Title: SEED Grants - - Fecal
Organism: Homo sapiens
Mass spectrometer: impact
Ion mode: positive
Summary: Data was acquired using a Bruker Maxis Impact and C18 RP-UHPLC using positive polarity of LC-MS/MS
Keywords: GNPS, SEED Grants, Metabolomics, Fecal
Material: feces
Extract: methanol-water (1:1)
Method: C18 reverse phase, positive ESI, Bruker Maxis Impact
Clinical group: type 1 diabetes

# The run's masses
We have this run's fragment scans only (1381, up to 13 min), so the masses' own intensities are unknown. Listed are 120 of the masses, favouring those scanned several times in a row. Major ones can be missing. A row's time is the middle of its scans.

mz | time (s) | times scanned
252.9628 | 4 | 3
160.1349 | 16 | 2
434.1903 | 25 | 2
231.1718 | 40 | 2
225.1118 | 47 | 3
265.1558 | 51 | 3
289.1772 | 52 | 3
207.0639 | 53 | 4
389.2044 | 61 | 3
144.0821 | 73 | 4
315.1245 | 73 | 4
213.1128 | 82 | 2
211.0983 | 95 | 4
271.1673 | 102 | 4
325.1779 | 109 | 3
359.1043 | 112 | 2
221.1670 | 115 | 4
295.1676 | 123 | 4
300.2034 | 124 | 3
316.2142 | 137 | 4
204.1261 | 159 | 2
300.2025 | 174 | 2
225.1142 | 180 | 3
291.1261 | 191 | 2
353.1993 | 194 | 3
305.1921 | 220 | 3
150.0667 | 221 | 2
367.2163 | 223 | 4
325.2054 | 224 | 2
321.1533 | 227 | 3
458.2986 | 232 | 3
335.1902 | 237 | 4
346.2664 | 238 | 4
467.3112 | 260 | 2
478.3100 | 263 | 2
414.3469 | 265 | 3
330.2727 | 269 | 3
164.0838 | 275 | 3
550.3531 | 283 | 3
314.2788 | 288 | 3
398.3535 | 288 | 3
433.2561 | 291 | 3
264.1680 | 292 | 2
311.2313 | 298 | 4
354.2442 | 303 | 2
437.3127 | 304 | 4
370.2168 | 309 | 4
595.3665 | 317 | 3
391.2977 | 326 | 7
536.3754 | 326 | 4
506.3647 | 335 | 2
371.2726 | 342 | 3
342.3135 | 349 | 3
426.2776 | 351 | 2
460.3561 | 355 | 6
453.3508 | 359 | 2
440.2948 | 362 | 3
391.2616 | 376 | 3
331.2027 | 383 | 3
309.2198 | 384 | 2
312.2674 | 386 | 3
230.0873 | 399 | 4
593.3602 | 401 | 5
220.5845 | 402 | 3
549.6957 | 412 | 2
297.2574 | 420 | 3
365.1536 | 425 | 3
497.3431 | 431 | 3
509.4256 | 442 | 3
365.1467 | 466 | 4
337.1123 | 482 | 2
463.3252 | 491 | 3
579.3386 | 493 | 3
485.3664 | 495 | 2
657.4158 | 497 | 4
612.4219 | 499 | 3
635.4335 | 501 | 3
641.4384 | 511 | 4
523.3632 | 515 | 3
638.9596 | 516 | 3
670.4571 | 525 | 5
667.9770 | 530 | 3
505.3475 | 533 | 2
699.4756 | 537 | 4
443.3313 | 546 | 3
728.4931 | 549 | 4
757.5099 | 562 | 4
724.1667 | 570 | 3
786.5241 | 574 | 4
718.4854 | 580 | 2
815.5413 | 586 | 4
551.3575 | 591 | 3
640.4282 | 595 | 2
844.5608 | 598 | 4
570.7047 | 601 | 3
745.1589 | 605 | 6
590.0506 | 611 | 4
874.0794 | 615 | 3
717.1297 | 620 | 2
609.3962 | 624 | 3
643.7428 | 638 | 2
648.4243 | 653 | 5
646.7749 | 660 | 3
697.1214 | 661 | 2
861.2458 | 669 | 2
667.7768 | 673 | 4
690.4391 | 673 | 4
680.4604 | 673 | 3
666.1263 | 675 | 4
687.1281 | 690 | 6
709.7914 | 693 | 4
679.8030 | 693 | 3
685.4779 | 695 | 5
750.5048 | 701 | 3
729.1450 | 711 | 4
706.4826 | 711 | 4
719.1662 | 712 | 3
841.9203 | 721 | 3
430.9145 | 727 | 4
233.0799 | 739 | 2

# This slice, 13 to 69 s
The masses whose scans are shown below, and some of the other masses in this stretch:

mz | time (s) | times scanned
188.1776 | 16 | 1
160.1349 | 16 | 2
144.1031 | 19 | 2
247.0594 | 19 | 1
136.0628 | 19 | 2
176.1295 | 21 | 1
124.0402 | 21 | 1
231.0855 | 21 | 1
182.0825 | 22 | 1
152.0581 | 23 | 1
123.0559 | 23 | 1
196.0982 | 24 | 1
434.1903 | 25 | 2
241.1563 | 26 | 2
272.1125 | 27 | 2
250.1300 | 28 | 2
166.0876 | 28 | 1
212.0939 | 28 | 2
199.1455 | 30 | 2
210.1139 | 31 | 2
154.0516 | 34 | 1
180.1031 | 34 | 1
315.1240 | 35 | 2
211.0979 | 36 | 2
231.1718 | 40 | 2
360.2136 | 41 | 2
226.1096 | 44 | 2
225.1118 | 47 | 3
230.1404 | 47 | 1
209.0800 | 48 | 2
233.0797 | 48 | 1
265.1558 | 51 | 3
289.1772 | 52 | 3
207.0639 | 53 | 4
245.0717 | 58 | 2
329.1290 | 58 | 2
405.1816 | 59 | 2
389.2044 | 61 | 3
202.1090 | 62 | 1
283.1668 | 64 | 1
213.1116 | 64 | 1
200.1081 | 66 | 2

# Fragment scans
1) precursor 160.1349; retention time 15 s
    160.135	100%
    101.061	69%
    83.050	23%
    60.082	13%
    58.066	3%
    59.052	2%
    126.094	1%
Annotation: The ion is C8H18NO2+. Confidence 1.00.
Peak formulas, by exact mass: 60.082 C3H10N+ loss of C5H8O2 | 83.050 C5H7O+ | 101.061 C5H9O2+ loss of C3H9N | 160.135 C8H18NO2+ (precursor)

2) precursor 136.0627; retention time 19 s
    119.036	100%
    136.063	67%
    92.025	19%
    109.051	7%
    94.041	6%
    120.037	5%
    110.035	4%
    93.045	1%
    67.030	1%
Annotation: Putatively Adenine (C5H5N5, [M+H]+): Nc1ncnc2[nH]cnc12. Class: Organoheterocyclic compounds > Imidazopyrimidines.
Peak formulas, by exact mass: 67.030 C3H3N2+ loss of C2H3N3 | 92.025 C4H2N3+ loss of CH4N2 | 94.041 C4H4N3+ loss of CH2N2 | 109.051 C4H5N4+ loss of HCN | 119.036 C5H3N4+ loss of NH3 | 136.063 C5H6N5+ (precursor)

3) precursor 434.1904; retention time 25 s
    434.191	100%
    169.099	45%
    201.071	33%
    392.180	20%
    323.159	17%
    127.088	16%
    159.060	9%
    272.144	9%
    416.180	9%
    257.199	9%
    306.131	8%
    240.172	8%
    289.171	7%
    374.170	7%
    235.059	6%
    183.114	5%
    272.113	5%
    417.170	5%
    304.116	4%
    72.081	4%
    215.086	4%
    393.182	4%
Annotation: C17H32N5O4S2+; most likely C17H31N5O4S2 as [M+H]+. No structure assigned. Confidence 0.85. Class: Carboxylic acids and derivatives.
Peak formulas, by exact mass: 72.081 C4H10N+ | 127.088 C6H11N2O+ | 159.060 C6H11N2OS+ | 169.099 C8H13N2O2+ | 183.114 C9H15N2O2+ | 257.199 C12H25N4O2+ loss of C5H7NO2S2 | 374.170 C15H28N5O2S2+ loss of C2H4O2 | 392.180 C15H30N5O3S2+ loss of C2H2O | 416.180 C17H30N5O3S2+ loss of H2O | 417.170 C17H29N4O4S2+ loss of NH3 | 434.191 C17H32N5O4S2+ (precursor)

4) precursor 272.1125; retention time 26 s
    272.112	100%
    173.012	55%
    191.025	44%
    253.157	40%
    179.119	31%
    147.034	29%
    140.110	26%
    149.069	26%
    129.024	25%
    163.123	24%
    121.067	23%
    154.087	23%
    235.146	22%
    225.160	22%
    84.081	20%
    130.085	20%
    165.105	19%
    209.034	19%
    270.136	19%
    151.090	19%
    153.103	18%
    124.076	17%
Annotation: Fragments with one fitting formula: 140.110 C8H14NO+, 84.081 C5H10N+.

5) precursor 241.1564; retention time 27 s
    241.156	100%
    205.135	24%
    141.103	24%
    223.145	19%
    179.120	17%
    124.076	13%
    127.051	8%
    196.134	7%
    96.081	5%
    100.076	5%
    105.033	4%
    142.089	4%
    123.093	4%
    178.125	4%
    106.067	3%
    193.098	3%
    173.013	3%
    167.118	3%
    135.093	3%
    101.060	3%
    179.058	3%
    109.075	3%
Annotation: C12H21N2O3+; most likely C12H20N2O3 as [M+H]+. No structure assigned. Confidence 0.76.
Peak formulas, by exact mass: 96.081 C6H10N+ loss of C6H11NO3 | 100.076 C5H10NO+ loss of C7H11NO2 | 101.060 C5H9O2+ loss of C7H12N2O | 105.033 C7H5O+ | 106.067 C7H8N+ loss of C5H13NO3 | 123.093 C7H11N2+ loss of C5H10O3 | 124.076 C7H10NO+ loss of C5H11NO2 | 127.051 C5H7N2O2+ loss of C7H14O | 135.093 C8H11N2+ loss of C4H10O3 | 141.103 C7H13N2O+ loss of C5H8O2 | 142.089 C7H12NO2+ loss of C5H9NO | 167.118 C9H15N2O+ loss of C3H6O2 | 178.125 C11H16NO+ loss of CH5NO2 | 179.120 C10H15N2O+ loss of C2H6O2 | 193.098 C10H13N2O2+ | 196.134 C11H18NO2+ loss of CH3NO | 205.135 C12H17N2O+ loss of 2 H2O | 223.145 C12H19N2O2+ loss of H2O | 241.156 C12H21N2O3+ (precursor)

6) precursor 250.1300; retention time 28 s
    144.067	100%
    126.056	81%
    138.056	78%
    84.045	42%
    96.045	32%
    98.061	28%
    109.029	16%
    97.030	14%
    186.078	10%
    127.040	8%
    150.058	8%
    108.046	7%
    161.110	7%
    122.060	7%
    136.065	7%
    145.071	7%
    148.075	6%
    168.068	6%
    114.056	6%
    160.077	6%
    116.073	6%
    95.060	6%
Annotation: Tentatively CCOC1OC(CO)C(O)C(O)C1NC(C)=O (C10H19NO6, [M+H]+). Confidence 0.59. Class: Organooxygen compounds.
Peak formulas, by exact mass: 84.045 C4H6NO+ loss of C6H14O5 | 96.045 C5H6NO+ | 97.030 C5H5O2+ | 98.061 C5H8NO+ loss of C5H12O5 | 108.046 C6H6NO+ | 109.029 C6H5O2+ | 114.056 C5H8NO2+ loss of C5H12O4 | 116.073 C5H10NO2+ loss of C5H10O4 | 122.060 C7H8NO+ | 126.056 C6H8NO2+ | 127.040 C6H7O3+ | 138.056 C7H8NO2+ | 144.067 C6H10NO3+ loss of C4H10O3 | 160.077 C10H10NO+ | 168.068 C8H10NO3+ | 186.078 C8H12NO4+
Possible structures for C10H19NO6 [M+H]+ (probability): CCOC1OC(CO)C(O)C(O)C1NC(C)=O: 59% | COC1OC(CO)C(O)C(OC)C1NC(C)=O: 5% | none of these: 36%

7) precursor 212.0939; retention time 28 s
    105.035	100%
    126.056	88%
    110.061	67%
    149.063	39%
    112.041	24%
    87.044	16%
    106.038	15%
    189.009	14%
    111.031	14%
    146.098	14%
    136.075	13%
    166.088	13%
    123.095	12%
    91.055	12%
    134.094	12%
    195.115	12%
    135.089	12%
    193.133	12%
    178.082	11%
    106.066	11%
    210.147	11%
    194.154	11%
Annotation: C10H14NO4+; most likely C10H13NO4 as [M+H]+. No structure assigned. A better scan would help confirm this. Confidence 0.70.
Peak formulas, by exact mass: 87.044 C4H7O2+ loss of C6H7NO2 | 91.055 C7H7+ loss of C3H7NO4 | 105.035 C7H5O+ loss of C3H9NO3 | 106.066 C7H8N+ loss of C3H6O4 | 110.061 C6H8NO+ loss of C4H6O3 | 112.041 C5H6NO2+ loss of C5H8O2 | 126.056 C6H8NO2+ loss of C4H6O2 | 136.075 C8H10NO+ loss of C2H4O3 | 149.063 C9H9O2+ loss of CH5NO2 | 166.088 C9H12NO2+ loss of CH2O2

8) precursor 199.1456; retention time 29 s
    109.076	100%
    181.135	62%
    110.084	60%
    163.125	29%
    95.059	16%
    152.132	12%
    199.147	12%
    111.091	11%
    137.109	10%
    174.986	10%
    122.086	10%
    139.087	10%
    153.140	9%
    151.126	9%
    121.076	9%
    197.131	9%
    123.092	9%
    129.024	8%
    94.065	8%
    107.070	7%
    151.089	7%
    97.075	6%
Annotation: C10H19N2O2+; most likely C10H18N2O2 as [M+H]+. No structure assigned. Confidence 0.95. Class: Azoles.
Peak formulas, by exact mass: 94.065 C6H8N+ loss of C4H11NO2 | 97.075 C5H9N2+ loss of C5H10O2 | 109.076 C6H9N2+ loss of C4H10O2 | 111.091 C6H11N2+ loss of C4H8O2 | 121.076 C7H9N2+ | 123.092 C7H11N2+ loss of C3H8O2 | 137.109 C8H13N2+ loss of C2H6O2 | 139.087 C7H11N2O+ loss of C3H8O | 151.089 C8H11N2O+ | 151.126 C9H15N2+ loss of CH4O2 | 153.140 C9H17N2+ loss of CH2O2 | 163.125 C10H15N2+ loss of 2 H2O | 181.135 C10H17N2O+ loss of H2O | 199.147 C10H19N2O2+ (precursor)

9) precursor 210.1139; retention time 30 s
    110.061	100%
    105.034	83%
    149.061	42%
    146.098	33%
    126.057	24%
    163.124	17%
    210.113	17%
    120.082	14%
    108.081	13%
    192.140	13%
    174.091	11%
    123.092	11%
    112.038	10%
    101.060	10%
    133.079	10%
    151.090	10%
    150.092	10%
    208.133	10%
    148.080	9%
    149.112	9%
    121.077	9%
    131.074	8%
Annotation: Best ion formula, uncertain: C11H16NO3+. Confidence 0.80.
Peak formulas, by exact mass: 101.060 C5H9O2+ loss of C6H7NO | 105.034 C7H5O+ loss of C4H11NO2 | 108.081 C7H10N+ loss of C4H6O3 | 110.061 C6H8NO+ loss of C5H8O2 | 120.082 C8H10N+ loss of C3H6O3 | 126.057 C6H8NO2+ loss of C5H8O | 146.098 C10H12N+ loss of CH2O2 + H2O | 149.061 C9H9O2+ loss of C2H7NO | 150.092 C9H12NO+ loss of C2H4O2 | 210.113 C11H16NO3+ (precursor)

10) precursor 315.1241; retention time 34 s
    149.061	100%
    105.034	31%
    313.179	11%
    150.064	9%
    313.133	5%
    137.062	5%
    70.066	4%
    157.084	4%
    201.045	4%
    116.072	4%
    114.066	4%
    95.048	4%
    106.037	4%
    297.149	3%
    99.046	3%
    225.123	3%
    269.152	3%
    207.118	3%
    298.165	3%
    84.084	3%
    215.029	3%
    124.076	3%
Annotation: Likely Diethylene glycol dibenzoate, O=C(OCCOCCOC(=O)c1ccccc1)c1ccccc1 (C18H18O5, [M+H]+). Confidence 0.82.
Peak formulas, by exact mass: 105.034 C7H5O+ benzoyl | 137.062 C8H9O2+ (piece *COC(=O)c1ccccc1) | 149.061 C9H9O2+ (piece *CCOC(=O)c1ccccc1)
Possible structures for C18H18O5 [M+H]+ (probability): Diethylene glycol dibenzoate, O=C(OCCOCCOC(=O)c1ccccc1)c1ccccc1: 82% | none of these: 18%

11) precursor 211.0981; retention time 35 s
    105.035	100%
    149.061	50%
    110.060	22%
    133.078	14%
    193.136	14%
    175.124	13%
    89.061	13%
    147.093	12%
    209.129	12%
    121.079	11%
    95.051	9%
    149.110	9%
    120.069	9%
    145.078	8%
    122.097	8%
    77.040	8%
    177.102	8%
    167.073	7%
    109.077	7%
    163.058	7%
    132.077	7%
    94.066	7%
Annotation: Best ion formula, uncertain: C11H15O4+. Confidence 0.53.
Peak formulas, by exact mass: 77.040 C6H5+ loss of C5H10O4 | 89.061 C4H9O2+ loss of C7H6O2 | 95.051 C6H7O+ loss of C5H8O3 | 105.035 C7H5O+ loss of C4H10O3 | 149.061 C9H9O2+ loss of C2H6O2 | 167.073 C9H11O3+ loss of C2H4O
Possible structures for C11H14O4 [M+H]+ (probability): 2-(2-Hydroxyethoxy)ethyl benzoate, O=C(OCCOCCO)c1ccccc1: 32% | none of these: 68%

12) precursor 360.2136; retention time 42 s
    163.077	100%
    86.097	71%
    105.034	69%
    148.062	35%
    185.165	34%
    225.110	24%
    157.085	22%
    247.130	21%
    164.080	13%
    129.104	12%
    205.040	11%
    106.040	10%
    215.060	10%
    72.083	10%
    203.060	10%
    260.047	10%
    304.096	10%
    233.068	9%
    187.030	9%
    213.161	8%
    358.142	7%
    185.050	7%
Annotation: Fragments with one fitting formula: 86.097 C5H12N+, 72.083 C4H10N+. Tentative formulas, best first: C16H30N3O6+, score 0.11.

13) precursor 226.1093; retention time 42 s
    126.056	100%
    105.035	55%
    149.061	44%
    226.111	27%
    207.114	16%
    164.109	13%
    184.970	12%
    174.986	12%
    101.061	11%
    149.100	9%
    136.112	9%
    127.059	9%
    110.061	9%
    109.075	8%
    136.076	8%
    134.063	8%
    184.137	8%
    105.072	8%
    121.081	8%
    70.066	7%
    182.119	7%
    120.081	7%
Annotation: Best ion formula, uncertain: C11H16NO4+. A better scan would help confirm this. Confidence 0.76.
Peak formulas, by exact mass: 70.066 C4H8N+ loss of C7H8O4 | 101.061 C5H9O2+ loss of C6H7NO2 | 105.035 C7H5O+ loss of C4H11NO3 | 105.072 C8H9+ loss of C3H7NO4 | 110.061 C6H8NO+ loss of C5H8O3 | 120.081 C8H10N+ loss of C3H6O4 | 126.056 C6H8NO2+ loss of C5H8O2 | 134.063 C8H8NO+ loss of C3H8O3 | 136.076 C8H10NO+ loss of C3H6O3 | 136.112 C9H14N+ loss of C2H2O4 | 149.061 C9H9O2+ loss of C2H7NO2 | 164.109 C10H14NO+ loss of CH2O3 | 182.119 C10H16NO2+ loss of CO2 | 226.111 C11H16NO4+ (precursor)

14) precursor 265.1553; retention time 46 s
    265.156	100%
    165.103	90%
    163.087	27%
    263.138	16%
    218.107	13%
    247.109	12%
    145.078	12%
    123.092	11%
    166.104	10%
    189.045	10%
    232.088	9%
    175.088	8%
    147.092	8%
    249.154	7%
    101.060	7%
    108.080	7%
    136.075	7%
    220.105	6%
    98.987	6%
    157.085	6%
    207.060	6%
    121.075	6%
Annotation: C14H21N2O3+; most likely C14H20N2O3 as [M+H]+. No structure assigned. A better scan would help confirm this. Confidence 0.72.
Peak formulas, by exact mass: 101.060 C5H9O2+ loss of C9H12N2O | 108.080 C7H10N+ loss of C7H11NO3 | 123.092 C7H11N2+ loss of C7H10O3 | 145.078 C9H9N2+ loss of C5H12O3 | 147.092 C9H11N2+ loss of C5H10O3 | 163.087 C9H11N2O+ loss of C5H10O2 | 165.103 C9H13N2O+ loss of C5H8O2 | 175.088 C10H11N2O+ loss of C4H10O2 | 265.156 C14H21N2O3+ (precursor)

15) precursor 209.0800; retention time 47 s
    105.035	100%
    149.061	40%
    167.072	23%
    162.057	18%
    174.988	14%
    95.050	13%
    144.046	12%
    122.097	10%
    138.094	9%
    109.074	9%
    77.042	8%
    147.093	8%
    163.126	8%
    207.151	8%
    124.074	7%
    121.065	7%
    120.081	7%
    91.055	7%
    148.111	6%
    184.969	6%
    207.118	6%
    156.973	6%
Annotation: Best ion formula, uncertain: C11H13O4+. Confidence 0.55.
Peak formulas, by exact mass: 91.055 C7H7+ loss of C4H6O4 | 95.050 C6H7O+ loss of C5H6O3 | 105.035 C7H5O+ loss of C4H8O3 | 121.065 C8H9O+ loss of C3H4O3 | 149.061 C9H9O2+ loss of C2H4O2 | 167.072 C9H11O3+ loss of C2H2O

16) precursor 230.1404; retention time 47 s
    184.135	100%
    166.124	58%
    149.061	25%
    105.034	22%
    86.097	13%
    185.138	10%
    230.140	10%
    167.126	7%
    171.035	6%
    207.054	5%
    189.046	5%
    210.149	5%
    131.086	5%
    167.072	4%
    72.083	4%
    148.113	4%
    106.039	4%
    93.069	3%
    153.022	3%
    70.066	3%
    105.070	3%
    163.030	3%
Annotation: C11H20NO4+; most likely C11H19NO4 as [M+H]+. No structure assigned. Confidence 0.76. Class: Carboxylic acids and derivatives.
Peak formulas, by exact mass: 86.097 C5H12N+ loss of C6H8O4 | 105.034 C7H5O+ | 131.086 C10H11+ | 149.061 C9H9O2+ | 166.124 C10H16NO+ loss of CH2O2 + H2O | 167.072 C9H11O3+ | 184.135 C10H18NO2+ loss of CH2O2 | 230.140 C11H20NO4+ (precursor)

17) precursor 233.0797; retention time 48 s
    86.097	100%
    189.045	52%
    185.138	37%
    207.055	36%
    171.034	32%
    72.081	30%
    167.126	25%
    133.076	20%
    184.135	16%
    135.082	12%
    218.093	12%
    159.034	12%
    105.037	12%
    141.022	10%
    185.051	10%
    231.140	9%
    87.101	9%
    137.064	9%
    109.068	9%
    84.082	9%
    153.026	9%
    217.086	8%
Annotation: Fragments with one fitting formula: 109.068 C7H9O+, 86.097 C5H12N+, 84.082 C5H10N+, 72.081 C4H10N+.

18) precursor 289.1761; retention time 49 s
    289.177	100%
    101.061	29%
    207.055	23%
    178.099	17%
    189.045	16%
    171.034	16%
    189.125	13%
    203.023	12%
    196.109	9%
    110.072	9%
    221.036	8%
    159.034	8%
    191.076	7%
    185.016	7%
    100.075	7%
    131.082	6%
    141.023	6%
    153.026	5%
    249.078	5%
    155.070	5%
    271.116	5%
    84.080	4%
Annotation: Fragments with one fitting formula: 84.080 C5H10N+.

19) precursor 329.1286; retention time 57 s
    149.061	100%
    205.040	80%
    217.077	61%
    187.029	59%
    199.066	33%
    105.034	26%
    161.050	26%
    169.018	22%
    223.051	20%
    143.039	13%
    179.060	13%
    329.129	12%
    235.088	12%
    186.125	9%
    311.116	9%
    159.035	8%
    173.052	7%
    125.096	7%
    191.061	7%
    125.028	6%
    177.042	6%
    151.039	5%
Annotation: Likely metal adduct ion. Confidence 0.60.

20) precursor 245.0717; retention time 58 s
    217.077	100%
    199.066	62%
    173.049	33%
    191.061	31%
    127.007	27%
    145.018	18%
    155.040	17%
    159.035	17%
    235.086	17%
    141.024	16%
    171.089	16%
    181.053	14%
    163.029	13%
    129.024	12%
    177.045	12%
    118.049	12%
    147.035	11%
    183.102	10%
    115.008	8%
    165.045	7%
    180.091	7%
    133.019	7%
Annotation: Likely metal adduct ion. A better scan would help confirm this. Confidence 0.80.

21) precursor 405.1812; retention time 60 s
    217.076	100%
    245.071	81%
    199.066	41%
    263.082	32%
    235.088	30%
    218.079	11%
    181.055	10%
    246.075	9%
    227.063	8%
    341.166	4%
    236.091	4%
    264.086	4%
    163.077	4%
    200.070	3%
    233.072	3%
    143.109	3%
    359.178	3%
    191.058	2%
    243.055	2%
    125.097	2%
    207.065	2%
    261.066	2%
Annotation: Tentative formulas, best first: C16H29N4O6S+, score 0.10.

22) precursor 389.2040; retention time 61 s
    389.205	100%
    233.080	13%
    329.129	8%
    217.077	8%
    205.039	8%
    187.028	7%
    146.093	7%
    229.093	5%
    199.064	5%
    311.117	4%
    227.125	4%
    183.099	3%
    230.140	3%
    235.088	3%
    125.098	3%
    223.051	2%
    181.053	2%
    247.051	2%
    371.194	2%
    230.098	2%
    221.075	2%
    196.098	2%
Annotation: Losses from the precursor: H2O to 371.194.

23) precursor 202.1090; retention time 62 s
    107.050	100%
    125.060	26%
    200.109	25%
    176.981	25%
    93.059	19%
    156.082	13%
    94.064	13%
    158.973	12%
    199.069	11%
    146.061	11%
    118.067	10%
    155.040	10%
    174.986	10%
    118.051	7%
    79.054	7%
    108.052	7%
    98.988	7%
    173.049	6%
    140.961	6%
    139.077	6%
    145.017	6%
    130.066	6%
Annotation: Tentative formulas, best first: C9H16NO4+, score 0.20.

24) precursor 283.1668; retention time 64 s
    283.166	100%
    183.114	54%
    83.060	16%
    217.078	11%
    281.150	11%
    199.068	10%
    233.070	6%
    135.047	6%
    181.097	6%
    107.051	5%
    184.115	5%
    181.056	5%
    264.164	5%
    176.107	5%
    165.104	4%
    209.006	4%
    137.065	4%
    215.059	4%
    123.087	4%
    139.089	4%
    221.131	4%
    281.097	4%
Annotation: Best ion formula, uncertain: C14H23N2O4+. Another ion of the same compound would help confirm this. Confidence 0.67.
Peak formulas, by exact mass: 83.060 C4H7N2+ | 107.051 C7H7O+ loss of C7H16N2O3 | 135.047 C8H7O2+ loss of C6H16N2O2 | 139.089 C7H11N2O+ loss of C7H12O3 | 165.104 C9H13N2O+ loss of C5H10O3 | 181.097 C9H13N2O2+ loss of C5H10O2 | 183.114 C9H15N2O2+ loss of C5H8O2 | 221.131 C12H17N2O2+ loss of C2H6O2 | 283.166 C14H23N2O4+ (precursor)

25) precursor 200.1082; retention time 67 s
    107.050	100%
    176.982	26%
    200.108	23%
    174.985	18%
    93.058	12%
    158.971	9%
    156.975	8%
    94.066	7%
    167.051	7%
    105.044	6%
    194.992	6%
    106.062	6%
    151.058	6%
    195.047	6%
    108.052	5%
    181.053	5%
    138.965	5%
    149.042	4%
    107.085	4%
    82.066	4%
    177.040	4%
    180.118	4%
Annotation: C13H14NO+; most likely C13H13NO as [M+H]+. No structure assigned. Confidence 0.79.
Peak formulas, by exact mass: 94.066 C6H8N+ loss of C7H6O | 107.050 C7H7O+ loss of C6H7N | 200.108 C13H14NO+ (precursor)
Possible structures for C13H13NO [M+H]+ (probability): 4-(2-pyridin-2-ylethyl)phenol, Oc1ccc(CCc2ccccn2)cc1: 15% | none of these: 85%

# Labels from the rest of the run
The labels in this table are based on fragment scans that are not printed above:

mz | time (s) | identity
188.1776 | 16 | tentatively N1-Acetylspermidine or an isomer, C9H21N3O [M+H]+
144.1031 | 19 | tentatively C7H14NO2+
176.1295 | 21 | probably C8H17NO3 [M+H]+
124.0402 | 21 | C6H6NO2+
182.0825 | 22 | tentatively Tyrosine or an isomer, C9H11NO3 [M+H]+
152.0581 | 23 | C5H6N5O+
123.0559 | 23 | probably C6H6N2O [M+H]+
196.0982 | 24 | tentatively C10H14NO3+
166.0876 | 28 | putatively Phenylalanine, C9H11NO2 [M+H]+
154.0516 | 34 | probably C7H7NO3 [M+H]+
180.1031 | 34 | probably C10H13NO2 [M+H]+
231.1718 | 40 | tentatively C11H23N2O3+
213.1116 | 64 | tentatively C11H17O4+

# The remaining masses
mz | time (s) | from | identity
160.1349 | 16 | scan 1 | C8H18NO2+
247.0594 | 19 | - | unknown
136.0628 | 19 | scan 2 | putatively Adenine, C5H5N5 [M+H]+
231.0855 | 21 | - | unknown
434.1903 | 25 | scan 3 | probably C17H31N5O4S2 [M+H]+
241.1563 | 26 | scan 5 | probably C12H20N2O3 [M+H]+
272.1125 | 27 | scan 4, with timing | probably [M+Na]+ of the molecule that gives 250.1300 (tentatively CCOC1OC(CO)C(O)C(O)C1NC(C)=O)
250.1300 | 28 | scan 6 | tentatively CCOC1OC(CO)C(O)C(O)C1NC(C)=O, C10H19NO6 [M+H]+
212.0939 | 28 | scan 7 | probably C10H13NO4 [M+H]+
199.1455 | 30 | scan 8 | probably C10H18N2O2 [M+H]+
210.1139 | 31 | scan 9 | tentatively C11H16NO3+
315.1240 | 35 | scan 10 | likely Diethylene glycol dibenzoate, C18H18O5 [M+H]+, usually a lab contaminant
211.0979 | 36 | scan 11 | tentatively C11H15O4+
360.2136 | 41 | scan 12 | unknown
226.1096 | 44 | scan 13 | tentatively C11H16NO4+
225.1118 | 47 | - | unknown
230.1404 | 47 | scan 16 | probably C11H19NO4 [M+H]+
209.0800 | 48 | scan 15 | tentatively C11H13O4+
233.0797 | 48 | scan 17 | unknown
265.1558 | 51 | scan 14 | probably C14H20N2O3 [M+H]+
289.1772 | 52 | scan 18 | unknown
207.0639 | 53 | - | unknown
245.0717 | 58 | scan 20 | probably a metal adduct ion
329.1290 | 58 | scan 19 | probably a metal adduct ion
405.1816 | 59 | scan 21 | unknown
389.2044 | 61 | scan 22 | unknown
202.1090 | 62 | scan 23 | unknown
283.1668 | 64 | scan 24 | tentatively C14H23N2O4+
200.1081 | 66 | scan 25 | probably C13H13NO [M+H]+

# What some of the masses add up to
- At 28 s, 2 masses probably come from one molecule, tentatively CCOC1OC(CO)C(O)C(O)C1NC(C)=O (C10H19NO6): 250.1300 [M+H]+ and 272.1125 [M+Na]+.